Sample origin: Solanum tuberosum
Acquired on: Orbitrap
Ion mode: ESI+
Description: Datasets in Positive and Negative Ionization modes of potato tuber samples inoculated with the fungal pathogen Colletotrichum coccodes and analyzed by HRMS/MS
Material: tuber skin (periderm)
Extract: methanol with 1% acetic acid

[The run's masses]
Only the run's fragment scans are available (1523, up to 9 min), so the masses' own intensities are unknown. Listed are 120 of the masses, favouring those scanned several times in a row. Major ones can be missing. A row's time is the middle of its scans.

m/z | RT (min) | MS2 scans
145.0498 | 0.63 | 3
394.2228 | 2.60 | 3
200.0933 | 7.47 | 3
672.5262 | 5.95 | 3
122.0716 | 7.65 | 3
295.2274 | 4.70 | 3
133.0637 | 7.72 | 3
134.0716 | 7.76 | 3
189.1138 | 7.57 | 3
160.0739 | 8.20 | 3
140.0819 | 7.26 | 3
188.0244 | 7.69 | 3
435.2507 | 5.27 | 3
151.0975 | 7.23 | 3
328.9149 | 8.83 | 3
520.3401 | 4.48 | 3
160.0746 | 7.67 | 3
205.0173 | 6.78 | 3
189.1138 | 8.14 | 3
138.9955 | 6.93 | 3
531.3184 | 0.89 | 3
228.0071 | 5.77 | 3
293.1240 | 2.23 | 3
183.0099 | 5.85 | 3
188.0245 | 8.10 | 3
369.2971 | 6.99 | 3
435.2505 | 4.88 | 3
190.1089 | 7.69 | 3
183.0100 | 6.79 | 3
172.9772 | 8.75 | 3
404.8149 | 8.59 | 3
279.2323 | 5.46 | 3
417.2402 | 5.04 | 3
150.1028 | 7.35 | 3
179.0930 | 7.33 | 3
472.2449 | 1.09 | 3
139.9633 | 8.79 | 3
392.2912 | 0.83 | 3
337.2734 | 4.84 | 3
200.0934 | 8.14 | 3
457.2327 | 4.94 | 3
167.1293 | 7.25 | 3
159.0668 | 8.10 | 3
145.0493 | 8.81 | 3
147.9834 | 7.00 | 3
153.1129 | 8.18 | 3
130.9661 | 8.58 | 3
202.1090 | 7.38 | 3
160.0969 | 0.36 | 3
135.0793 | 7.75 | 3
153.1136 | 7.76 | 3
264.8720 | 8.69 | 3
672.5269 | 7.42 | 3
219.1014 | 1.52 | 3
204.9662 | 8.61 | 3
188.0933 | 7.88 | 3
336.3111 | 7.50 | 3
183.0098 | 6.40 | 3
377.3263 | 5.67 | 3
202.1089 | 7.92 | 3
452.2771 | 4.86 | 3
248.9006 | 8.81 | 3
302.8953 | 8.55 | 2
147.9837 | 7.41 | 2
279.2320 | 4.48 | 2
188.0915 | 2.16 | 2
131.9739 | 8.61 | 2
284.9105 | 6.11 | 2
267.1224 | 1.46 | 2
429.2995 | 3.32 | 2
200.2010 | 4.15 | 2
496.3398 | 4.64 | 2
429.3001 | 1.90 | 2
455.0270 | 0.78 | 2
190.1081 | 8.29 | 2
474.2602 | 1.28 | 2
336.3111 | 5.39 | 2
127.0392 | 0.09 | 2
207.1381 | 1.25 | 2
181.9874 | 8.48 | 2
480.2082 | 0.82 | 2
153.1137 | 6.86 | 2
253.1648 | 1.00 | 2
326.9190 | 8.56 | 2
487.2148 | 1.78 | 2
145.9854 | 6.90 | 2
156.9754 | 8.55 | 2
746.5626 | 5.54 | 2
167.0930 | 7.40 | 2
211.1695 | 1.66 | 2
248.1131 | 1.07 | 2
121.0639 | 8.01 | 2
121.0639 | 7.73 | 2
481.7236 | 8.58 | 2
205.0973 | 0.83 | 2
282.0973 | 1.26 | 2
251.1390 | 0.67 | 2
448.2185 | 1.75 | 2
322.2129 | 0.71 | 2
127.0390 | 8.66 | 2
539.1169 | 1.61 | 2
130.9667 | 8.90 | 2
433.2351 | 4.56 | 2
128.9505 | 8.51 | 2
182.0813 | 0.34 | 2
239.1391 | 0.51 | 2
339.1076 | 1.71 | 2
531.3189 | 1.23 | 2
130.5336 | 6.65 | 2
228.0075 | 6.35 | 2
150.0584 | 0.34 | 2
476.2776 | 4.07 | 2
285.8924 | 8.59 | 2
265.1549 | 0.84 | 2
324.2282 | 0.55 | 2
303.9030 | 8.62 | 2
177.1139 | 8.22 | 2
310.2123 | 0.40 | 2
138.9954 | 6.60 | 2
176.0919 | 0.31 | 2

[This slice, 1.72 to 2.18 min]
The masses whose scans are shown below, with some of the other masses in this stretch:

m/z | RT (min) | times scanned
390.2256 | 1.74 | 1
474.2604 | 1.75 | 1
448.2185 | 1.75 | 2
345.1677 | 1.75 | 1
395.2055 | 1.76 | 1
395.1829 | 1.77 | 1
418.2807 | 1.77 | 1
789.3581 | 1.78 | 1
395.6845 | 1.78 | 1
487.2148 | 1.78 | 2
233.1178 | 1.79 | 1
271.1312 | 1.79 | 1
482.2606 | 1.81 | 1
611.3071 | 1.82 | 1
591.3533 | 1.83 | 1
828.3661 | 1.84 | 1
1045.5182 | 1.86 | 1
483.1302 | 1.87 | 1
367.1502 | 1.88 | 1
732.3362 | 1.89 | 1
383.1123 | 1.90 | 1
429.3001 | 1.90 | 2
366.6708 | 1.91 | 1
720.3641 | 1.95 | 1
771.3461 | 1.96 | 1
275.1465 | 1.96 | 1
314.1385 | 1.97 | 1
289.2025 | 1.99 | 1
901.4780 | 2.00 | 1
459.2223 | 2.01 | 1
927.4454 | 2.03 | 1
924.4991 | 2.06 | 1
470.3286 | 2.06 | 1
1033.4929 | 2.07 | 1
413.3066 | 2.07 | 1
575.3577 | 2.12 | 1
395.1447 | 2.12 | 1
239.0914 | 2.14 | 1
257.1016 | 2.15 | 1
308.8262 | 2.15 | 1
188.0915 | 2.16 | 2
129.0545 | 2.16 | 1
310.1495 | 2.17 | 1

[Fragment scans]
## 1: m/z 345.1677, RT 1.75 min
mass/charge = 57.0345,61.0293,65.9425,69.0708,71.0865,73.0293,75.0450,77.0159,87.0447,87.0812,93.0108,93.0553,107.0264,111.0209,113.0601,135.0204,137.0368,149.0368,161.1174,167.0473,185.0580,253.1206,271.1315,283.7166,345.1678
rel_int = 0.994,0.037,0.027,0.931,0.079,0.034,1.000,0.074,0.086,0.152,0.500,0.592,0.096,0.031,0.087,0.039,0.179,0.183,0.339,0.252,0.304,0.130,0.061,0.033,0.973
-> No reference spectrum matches. No confident formula. By mass alone: 113.0601 C6H9O2+, 93.0553 C3H9O3+, 87.0812 C5H11O+, 87.0447 C4H7O2+, 75.0450 C3H7O2+, 71.0865 C5H11+, 69.0708 C5H9+.

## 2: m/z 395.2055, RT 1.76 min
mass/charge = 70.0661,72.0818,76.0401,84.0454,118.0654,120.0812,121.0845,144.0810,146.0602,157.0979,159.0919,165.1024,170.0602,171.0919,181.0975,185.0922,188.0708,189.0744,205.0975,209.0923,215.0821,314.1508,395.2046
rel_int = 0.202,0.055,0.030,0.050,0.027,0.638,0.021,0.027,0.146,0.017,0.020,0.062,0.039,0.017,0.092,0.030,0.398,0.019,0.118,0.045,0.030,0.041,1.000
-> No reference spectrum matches. No confident formula. By mass alone: 120.0812 C8H10N+, 84.0454 C4H6NO+, 72.0818 C4H10N+, 70.0661 C4H8N+.

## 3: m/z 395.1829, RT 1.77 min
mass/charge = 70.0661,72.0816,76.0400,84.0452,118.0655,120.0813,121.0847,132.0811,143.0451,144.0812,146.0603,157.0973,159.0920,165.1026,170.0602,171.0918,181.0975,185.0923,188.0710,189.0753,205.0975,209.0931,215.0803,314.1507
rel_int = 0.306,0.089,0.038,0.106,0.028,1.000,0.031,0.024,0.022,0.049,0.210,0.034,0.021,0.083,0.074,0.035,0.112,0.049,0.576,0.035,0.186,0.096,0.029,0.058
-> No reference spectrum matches. Ranked ion formulas (unconfirmed): C19H27N2O7+ 0.08. By mass alone: 120.0813 C8H10N+, 84.0452 C4H6NO+, 72.0816 C4H10N+, 70.0661 C4H8N+.

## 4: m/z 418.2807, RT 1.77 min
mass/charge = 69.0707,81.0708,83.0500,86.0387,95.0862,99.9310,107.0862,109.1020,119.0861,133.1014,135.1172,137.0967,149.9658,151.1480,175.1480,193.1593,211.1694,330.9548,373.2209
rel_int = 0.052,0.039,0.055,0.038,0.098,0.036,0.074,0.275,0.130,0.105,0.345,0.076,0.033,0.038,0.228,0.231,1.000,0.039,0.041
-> Likely formula C21H36O7 ([M+NH4]+, ion C21H40NO7+). Estimated probability 0.88.
Annotated peaks:
- 69.0707: C5H9+
- 83.0500: C5H7O+
- 95.0862: C7H11+
- 107.0862: C8H11+
- 109.1020: C8H13+
- 119.0861: C9H11+
- 133.1014: C10H13+
- 135.1172: C10H15+
- 137.0967: C9H13O+
- 175.1480: C13H19+
- 193.1593: C13H21O+
- 211.1694: C13H23O2+

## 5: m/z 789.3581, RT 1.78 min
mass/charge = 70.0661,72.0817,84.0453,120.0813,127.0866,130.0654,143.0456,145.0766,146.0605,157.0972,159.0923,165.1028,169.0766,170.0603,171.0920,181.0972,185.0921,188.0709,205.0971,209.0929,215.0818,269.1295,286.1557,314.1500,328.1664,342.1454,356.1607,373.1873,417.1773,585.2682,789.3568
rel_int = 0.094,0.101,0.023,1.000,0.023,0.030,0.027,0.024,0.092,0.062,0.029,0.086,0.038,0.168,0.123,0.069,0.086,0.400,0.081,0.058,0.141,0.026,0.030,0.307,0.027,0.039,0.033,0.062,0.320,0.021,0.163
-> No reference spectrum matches. No confident formula. By mass alone: 171.0920 C11H11N2+, 165.1028 C9H13N2O+, 120.0813 C8H10N+, 72.0817 C4H10N+, 70.0661 C4H8N+.

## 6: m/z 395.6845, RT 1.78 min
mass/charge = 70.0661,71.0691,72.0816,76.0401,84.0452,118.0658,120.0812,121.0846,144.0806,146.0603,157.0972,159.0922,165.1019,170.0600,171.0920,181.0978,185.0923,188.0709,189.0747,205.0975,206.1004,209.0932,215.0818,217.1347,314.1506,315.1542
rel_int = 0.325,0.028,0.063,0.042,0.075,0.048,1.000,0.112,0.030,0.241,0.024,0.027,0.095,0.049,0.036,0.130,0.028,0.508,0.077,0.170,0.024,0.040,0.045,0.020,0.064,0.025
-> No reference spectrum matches. No confident formula. By mass alone: 120.0812 C8H10N+, 84.0452 C4H6NO+, 72.0816 C4H10N+, 70.0661 C4H8N+.

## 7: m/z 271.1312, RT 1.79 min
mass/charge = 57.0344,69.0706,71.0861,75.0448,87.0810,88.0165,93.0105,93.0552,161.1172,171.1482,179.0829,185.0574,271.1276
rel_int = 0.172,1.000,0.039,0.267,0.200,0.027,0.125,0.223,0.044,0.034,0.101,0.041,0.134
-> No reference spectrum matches. Ranked ion formulas (unconfirmed): C10H24O6P+ 0.27. By mass alone: 93.0552 C3H9O3+, 87.0810 C5H11O+, 75.0448 C3H7O2+, 69.0706 C5H9+, 57.0344 C3H5O+.

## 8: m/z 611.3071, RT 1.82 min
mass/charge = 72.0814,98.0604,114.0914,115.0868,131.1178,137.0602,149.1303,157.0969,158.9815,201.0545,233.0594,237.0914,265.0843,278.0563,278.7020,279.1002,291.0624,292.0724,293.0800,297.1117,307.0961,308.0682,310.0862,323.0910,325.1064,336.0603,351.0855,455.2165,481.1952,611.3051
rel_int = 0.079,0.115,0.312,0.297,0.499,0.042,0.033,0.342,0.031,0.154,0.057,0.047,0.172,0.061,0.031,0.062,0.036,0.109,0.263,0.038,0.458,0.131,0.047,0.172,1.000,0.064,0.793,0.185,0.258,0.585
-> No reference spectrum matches. No confident formula. By mass alone: 115.0868 C5H11N2O+, 98.0604 C5H8NO+, 72.0814 C4H10N+.

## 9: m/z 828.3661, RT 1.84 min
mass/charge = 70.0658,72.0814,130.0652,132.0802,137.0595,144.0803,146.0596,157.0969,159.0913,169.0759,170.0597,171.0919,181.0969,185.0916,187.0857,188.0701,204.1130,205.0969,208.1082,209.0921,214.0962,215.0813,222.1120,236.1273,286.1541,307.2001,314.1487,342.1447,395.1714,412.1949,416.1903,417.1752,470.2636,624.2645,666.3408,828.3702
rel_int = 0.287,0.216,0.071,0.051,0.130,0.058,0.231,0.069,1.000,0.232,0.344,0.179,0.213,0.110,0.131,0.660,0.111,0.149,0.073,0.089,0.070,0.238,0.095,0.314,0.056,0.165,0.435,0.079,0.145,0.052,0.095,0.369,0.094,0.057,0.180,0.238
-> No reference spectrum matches. No confident formula. By mass alone: 171.0919 C11H11N2+, 159.0913 C10H11N2+, 130.0652 C9H8N+, 72.0814 C4H10N+, 70.0658 C4H8N+.

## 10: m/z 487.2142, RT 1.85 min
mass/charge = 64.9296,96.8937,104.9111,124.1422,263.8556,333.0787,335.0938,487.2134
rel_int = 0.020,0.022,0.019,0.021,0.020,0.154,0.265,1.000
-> Best ion formula, uncertain: C21H36NaO11+.

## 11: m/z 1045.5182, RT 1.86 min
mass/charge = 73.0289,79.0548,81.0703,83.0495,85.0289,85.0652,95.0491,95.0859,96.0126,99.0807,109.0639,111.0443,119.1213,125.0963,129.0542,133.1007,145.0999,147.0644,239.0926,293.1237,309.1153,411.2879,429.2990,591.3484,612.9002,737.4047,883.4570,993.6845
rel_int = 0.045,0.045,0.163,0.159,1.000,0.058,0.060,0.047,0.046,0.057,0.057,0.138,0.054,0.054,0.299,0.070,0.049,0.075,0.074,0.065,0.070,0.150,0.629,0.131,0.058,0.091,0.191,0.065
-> Likely formula C51H80O22 ([M+H]+, ion C51H81O22+). Estimated probability 0.75. Likely class: Steroids and steroid derivatives.
Annotated peaks:
- 73.0289: C3H5O2+
- 79.0548: C6H7+
- 81.0703: C6H9+
- 83.0495: C5H7O+
- 85.0289: C4H5O2+
- 85.0652: C5H9O+
- 95.0491: C6H7O+
- 95.0859: C7H11+
- 99.0807: C6H11O+
- 111.0443: C6H7O2+
- 125.0963: C8H13O+
- 129.0542: C6H9O3+
- 133.1007: C10H13+
- 239.0926: C12H15O5+
- 293.1237: C12H21O8+
- 429.2990: C27H41O4+
- 883.4570: C41H71O20+ loss of C10H10O2

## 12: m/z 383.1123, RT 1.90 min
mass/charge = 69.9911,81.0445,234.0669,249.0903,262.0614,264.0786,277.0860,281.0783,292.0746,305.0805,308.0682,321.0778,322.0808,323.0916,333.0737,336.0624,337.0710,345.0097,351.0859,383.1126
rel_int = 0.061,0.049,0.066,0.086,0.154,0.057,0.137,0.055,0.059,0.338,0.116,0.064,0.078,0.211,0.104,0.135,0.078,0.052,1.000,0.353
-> Best ion formula, uncertain: C21H19O7+. Estimated probability 0.88.
Annotated peaks:
- 277.0860: C18H13O3+ loss of C3H6O4
- 305.0805: C19H13O4+ loss of C2H6O3
- 308.0682: C18H12O5+•
- 321.0778: C19H13O5+ loss of C2H6O2
- 323.0916: C19H15O5+ loss of C2H4O2
- 336.0624: C19H12O6+•
- 337.0710: C19H13O6+ loss of C2H6O
- 351.0859: C20H15O6+ loss of CH4O
- 383.1126: C21H19O7+ precursor

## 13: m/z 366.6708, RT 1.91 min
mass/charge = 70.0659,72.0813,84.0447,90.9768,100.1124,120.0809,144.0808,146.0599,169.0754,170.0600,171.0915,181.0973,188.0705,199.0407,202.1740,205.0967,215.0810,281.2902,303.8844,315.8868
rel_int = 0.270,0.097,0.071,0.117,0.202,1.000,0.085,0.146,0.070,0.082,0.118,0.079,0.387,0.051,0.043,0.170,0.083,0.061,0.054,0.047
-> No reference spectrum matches. No confident formula. By mass alone: 144.0808 C10H10N+, 120.0809 C8H10N+, 100.1124 C6H14N+, 84.0447 C4H6NO+, 72.0813 C4H10N+, 70.0659 C4H8N+.

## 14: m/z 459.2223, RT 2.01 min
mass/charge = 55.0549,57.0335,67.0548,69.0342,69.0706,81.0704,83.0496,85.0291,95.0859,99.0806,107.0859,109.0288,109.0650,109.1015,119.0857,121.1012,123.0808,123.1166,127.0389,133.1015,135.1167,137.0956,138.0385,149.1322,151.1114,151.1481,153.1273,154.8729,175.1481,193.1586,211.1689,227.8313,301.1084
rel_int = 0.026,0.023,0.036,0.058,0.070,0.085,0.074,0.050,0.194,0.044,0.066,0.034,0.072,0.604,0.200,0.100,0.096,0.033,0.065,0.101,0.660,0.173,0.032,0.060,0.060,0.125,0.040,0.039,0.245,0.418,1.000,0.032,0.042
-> [M+H]+ of C22H34O10; a weak lead is CC1=CC(=O)CC(C)(C)C1CCC(C)OC1OC(COC(=O)CC(=O)O)C(O)C(O)C1O or something close to it. Estimated probability 0.69. Likely class: Fatty Acyls.
Annotated peaks:
- 69.0342: C4H5O+
- 69.0706: C5H9+
- 81.0704: C6H9+
- 83.0496: C5H7O+
- 85.0291: C4H5O2+
- 95.0859: C7H11+
- 99.0806: C6H11O+
- 107.0859: C8H11+
- 109.0650: C7H9O+
- 109.1015: C8H13+
- 119.0857: C9H11+
- 121.1012: C9H13+
- 123.0808: C8H11O+
- 127.0389: C6H7O3+
- 133.1015: C10H13+
- 135.1167: C10H15+
- 137.0956: C9H13O+
- 149.1322: C11H17+
- 151.1114: C10H15O+
- 151.1481: C11H19+
- 153.1273: C10H17O+
- 175.1481: C13H19+
- 193.1586: C13H21O+
- 211.1689: C13H23O2+

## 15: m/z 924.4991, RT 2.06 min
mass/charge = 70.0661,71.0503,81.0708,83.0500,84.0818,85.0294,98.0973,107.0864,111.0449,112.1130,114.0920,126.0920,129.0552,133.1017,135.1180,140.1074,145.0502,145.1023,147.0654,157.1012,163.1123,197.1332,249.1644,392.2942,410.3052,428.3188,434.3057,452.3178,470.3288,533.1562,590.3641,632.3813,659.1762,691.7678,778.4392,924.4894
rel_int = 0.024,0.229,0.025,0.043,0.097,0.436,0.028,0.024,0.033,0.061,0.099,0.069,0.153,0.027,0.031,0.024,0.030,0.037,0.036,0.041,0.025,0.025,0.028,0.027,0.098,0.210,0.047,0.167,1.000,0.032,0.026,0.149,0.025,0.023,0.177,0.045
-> Best ion formula, uncertain: C47H74NO17+. Estimated probability 0.60.
Annotated peaks:
- 71.0503: C4H7O+
- 83.0500: C5H7O+
- 84.0818: C5H10N+
- 85.0294: C4H5O2+
- 112.1130: C7H14N+
- 114.0920: C6H12NO+
- 126.0920: C7H12NO+
- 129.0552: C6H9O3+
- 157.1012: C12H13+
- 410.3052: C27H40NO2+
- 428.3188: C27H42NO3+
- 434.3057: C29H40NO2+
- 452.3178: C29H42NO3+
- 470.3288: C29H44NO4+
- 632.3813: C35H54NO9+
- 778.4392: C41H64NO13+ loss of C6H10O4
- 924.4894: C47H74NO17+ precursor

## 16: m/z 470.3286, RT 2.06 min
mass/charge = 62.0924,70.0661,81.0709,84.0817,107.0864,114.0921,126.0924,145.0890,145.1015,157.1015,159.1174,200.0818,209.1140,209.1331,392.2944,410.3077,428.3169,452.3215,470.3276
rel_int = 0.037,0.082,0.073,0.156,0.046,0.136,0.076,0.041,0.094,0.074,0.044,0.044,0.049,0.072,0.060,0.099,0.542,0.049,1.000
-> Likely formula C29H43NO4 ([M+H]+, ion C29H44NO4+). Estimated probability 0.76. Likely class: Steroids and steroid derivatives.
Structure candidates for C29H43NO4 [M+H]+, most likely first:
- 0.15 CC(=O)N1CC(C)CC2OC3(CCC4C5CCC6CC(=O)CCC6(C)C5C(=O)C4C3C)C(C)C21
- 0.06 CC(=O)N1CC(C)CCC12OC1CC3C4CCC5CC(=O)C6OC6C5(C)C4CCC3(C)C1C2C
- 0.06 CC(=O)N1CC(C)CCC12OC1CC3C4CCC56OC5C(=O)CCC6(C)C4CCC3(C)C1C2C
- 0.73 something else
Annotated peaks:
- 70.0661: C4H8N+
- 81.0709: C6H9+
- 84.0817: C5H10N+
- 107.0864: C8H11+
- 114.0921: C6H12NO+
- 126.0924: C7H12NO+
- 145.1015: C11H13+
- 157.1015: C12H13+
- 159.1174: C12H15+
- 209.1331: C16H17+
- 392.2944: C27H38NO+ loss of C2H6O3
- 410.3077: C27H40NO2+ loss of C2H4O2
- 428.3169: C27H42NO3+ loss of C2H2O
- 470.3276: C29H44NO4+ precursor

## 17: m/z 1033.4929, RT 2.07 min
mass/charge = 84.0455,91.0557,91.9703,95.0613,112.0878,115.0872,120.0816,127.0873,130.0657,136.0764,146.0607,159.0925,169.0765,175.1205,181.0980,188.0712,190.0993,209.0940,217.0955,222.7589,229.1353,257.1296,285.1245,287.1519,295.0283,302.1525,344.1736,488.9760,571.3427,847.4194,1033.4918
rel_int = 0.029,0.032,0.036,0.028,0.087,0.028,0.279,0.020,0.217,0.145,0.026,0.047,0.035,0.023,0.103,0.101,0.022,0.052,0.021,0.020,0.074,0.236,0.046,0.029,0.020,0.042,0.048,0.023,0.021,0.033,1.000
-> Likely formula C52H64N12O11 ([M+H]+, ion C52H65N12O11+). Estimated probability 0.86.
Annotated peaks:
- 84.0455: C4H6NO+
- 95.0613: C5H7N2+
- 112.0878: C5H10N3+
- 115.0872: C5H11N2O+
- 120.0816: C8H10N+
- 127.0873: C6H11N2O+
- 130.0657: C9H8N+
- 136.0764: C8H10NO+
- 146.0607: C9H8NO+
- 159.0925: C10H11N2+
- 169.0765: C11H9N2+
- 181.0980: C9H13N2O2+
- 188.0712: C11H10NO2+
- 217.0955: C8H9N8+
- 229.1353: C14H17N2O+
- 257.1296: C15H17N2O2+
- 285.1245: C16H17N2O3+
- 287.1519: C15H19N4O2+
- 344.1736: C17H22N5O3+
- 1033.4918: C52H65N12O11+ precursor

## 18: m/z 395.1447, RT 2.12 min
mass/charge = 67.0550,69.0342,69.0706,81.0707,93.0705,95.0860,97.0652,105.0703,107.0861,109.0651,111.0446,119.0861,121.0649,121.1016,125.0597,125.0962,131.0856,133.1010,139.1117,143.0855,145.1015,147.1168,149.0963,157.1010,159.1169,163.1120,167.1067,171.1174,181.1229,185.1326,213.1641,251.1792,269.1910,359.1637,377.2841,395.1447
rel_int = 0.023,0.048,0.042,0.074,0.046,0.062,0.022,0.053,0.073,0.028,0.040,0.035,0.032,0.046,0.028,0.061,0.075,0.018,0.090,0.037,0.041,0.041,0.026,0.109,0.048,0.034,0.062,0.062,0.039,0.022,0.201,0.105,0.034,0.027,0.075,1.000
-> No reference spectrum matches. No confident formula. By mass alone: 171.1174 C13H15+, 159.1169 C12H15+, 157.1010 C12H13+, 147.1168 C11H15+, 145.1015 C11H13+, 143.0855 C11H11+, 133.1010 C10H13+, 131.0856 C10H11+, 121.1016 C9H13+, 119.0861 C9H11+, 111.0446 C6H7O2+, 109.0651 C7H9O+, 107.0861 C8H11+, 105.0703 C8H9+, 97.0652 C6H9O+, 95.0860 C7H11+, 93.0705 C7H9+, 81.0707 C6H9+, 69.0706 C5H9+, 69.0342 C4H5O+, 67.0550 C5H7+.

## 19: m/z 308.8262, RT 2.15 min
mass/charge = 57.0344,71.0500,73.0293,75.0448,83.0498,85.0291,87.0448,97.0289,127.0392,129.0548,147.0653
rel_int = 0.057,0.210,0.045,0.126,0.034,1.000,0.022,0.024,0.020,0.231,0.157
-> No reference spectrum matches. No confident formula. By mass alone: 85.0291 C4H5O2+, 75.0448 C3H7O2+, 71.0500 C4H7O+, 57.0344 C3H5O+.

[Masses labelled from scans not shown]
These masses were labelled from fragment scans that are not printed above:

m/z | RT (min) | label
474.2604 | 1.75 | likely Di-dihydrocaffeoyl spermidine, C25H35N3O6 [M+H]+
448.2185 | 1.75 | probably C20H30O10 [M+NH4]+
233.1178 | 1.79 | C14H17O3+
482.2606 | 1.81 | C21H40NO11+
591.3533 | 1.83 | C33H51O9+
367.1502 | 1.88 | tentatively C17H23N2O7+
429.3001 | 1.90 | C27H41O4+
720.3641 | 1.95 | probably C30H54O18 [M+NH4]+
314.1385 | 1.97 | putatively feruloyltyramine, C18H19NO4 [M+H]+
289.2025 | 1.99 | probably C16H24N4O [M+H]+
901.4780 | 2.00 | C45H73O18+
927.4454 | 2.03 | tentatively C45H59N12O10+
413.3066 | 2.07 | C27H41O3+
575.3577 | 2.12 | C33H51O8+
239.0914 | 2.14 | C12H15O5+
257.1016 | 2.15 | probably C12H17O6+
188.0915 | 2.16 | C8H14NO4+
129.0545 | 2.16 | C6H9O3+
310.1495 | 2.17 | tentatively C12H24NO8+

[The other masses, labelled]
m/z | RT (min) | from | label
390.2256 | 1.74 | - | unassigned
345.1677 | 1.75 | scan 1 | unassigned
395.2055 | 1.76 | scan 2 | unassigned
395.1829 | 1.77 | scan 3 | unassigned
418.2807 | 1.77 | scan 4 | probably C21H36O7 [M+NH4]+
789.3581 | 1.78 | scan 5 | unassigned
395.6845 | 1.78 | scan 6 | unassigned
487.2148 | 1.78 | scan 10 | tentatively C21H36NaO11+
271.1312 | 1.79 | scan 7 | unassigned
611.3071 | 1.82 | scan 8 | unassigned
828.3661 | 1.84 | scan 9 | unassigned
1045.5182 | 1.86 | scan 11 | probably C51H80O22 [M+H]+
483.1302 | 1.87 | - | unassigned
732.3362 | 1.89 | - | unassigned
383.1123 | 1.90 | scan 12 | tentatively C21H19O7+
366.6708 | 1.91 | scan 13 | unassigned
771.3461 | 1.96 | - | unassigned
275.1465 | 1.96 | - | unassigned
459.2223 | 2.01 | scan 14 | tentatively CC1=CC(=O)CC(C)(C)C1CCC(C)OC1OC(COC(=O)CC(=O)O)C(O)C(O)C1O or an isomer, C22H34O10 [M+H]+
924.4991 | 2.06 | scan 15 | tentatively C47H74NO17+
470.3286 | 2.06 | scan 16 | probably C29H43NO4 [M+H]+
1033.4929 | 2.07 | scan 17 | probably C52H64N12O11 [M+H]+
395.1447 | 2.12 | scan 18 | unassigned
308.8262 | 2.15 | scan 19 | unassigned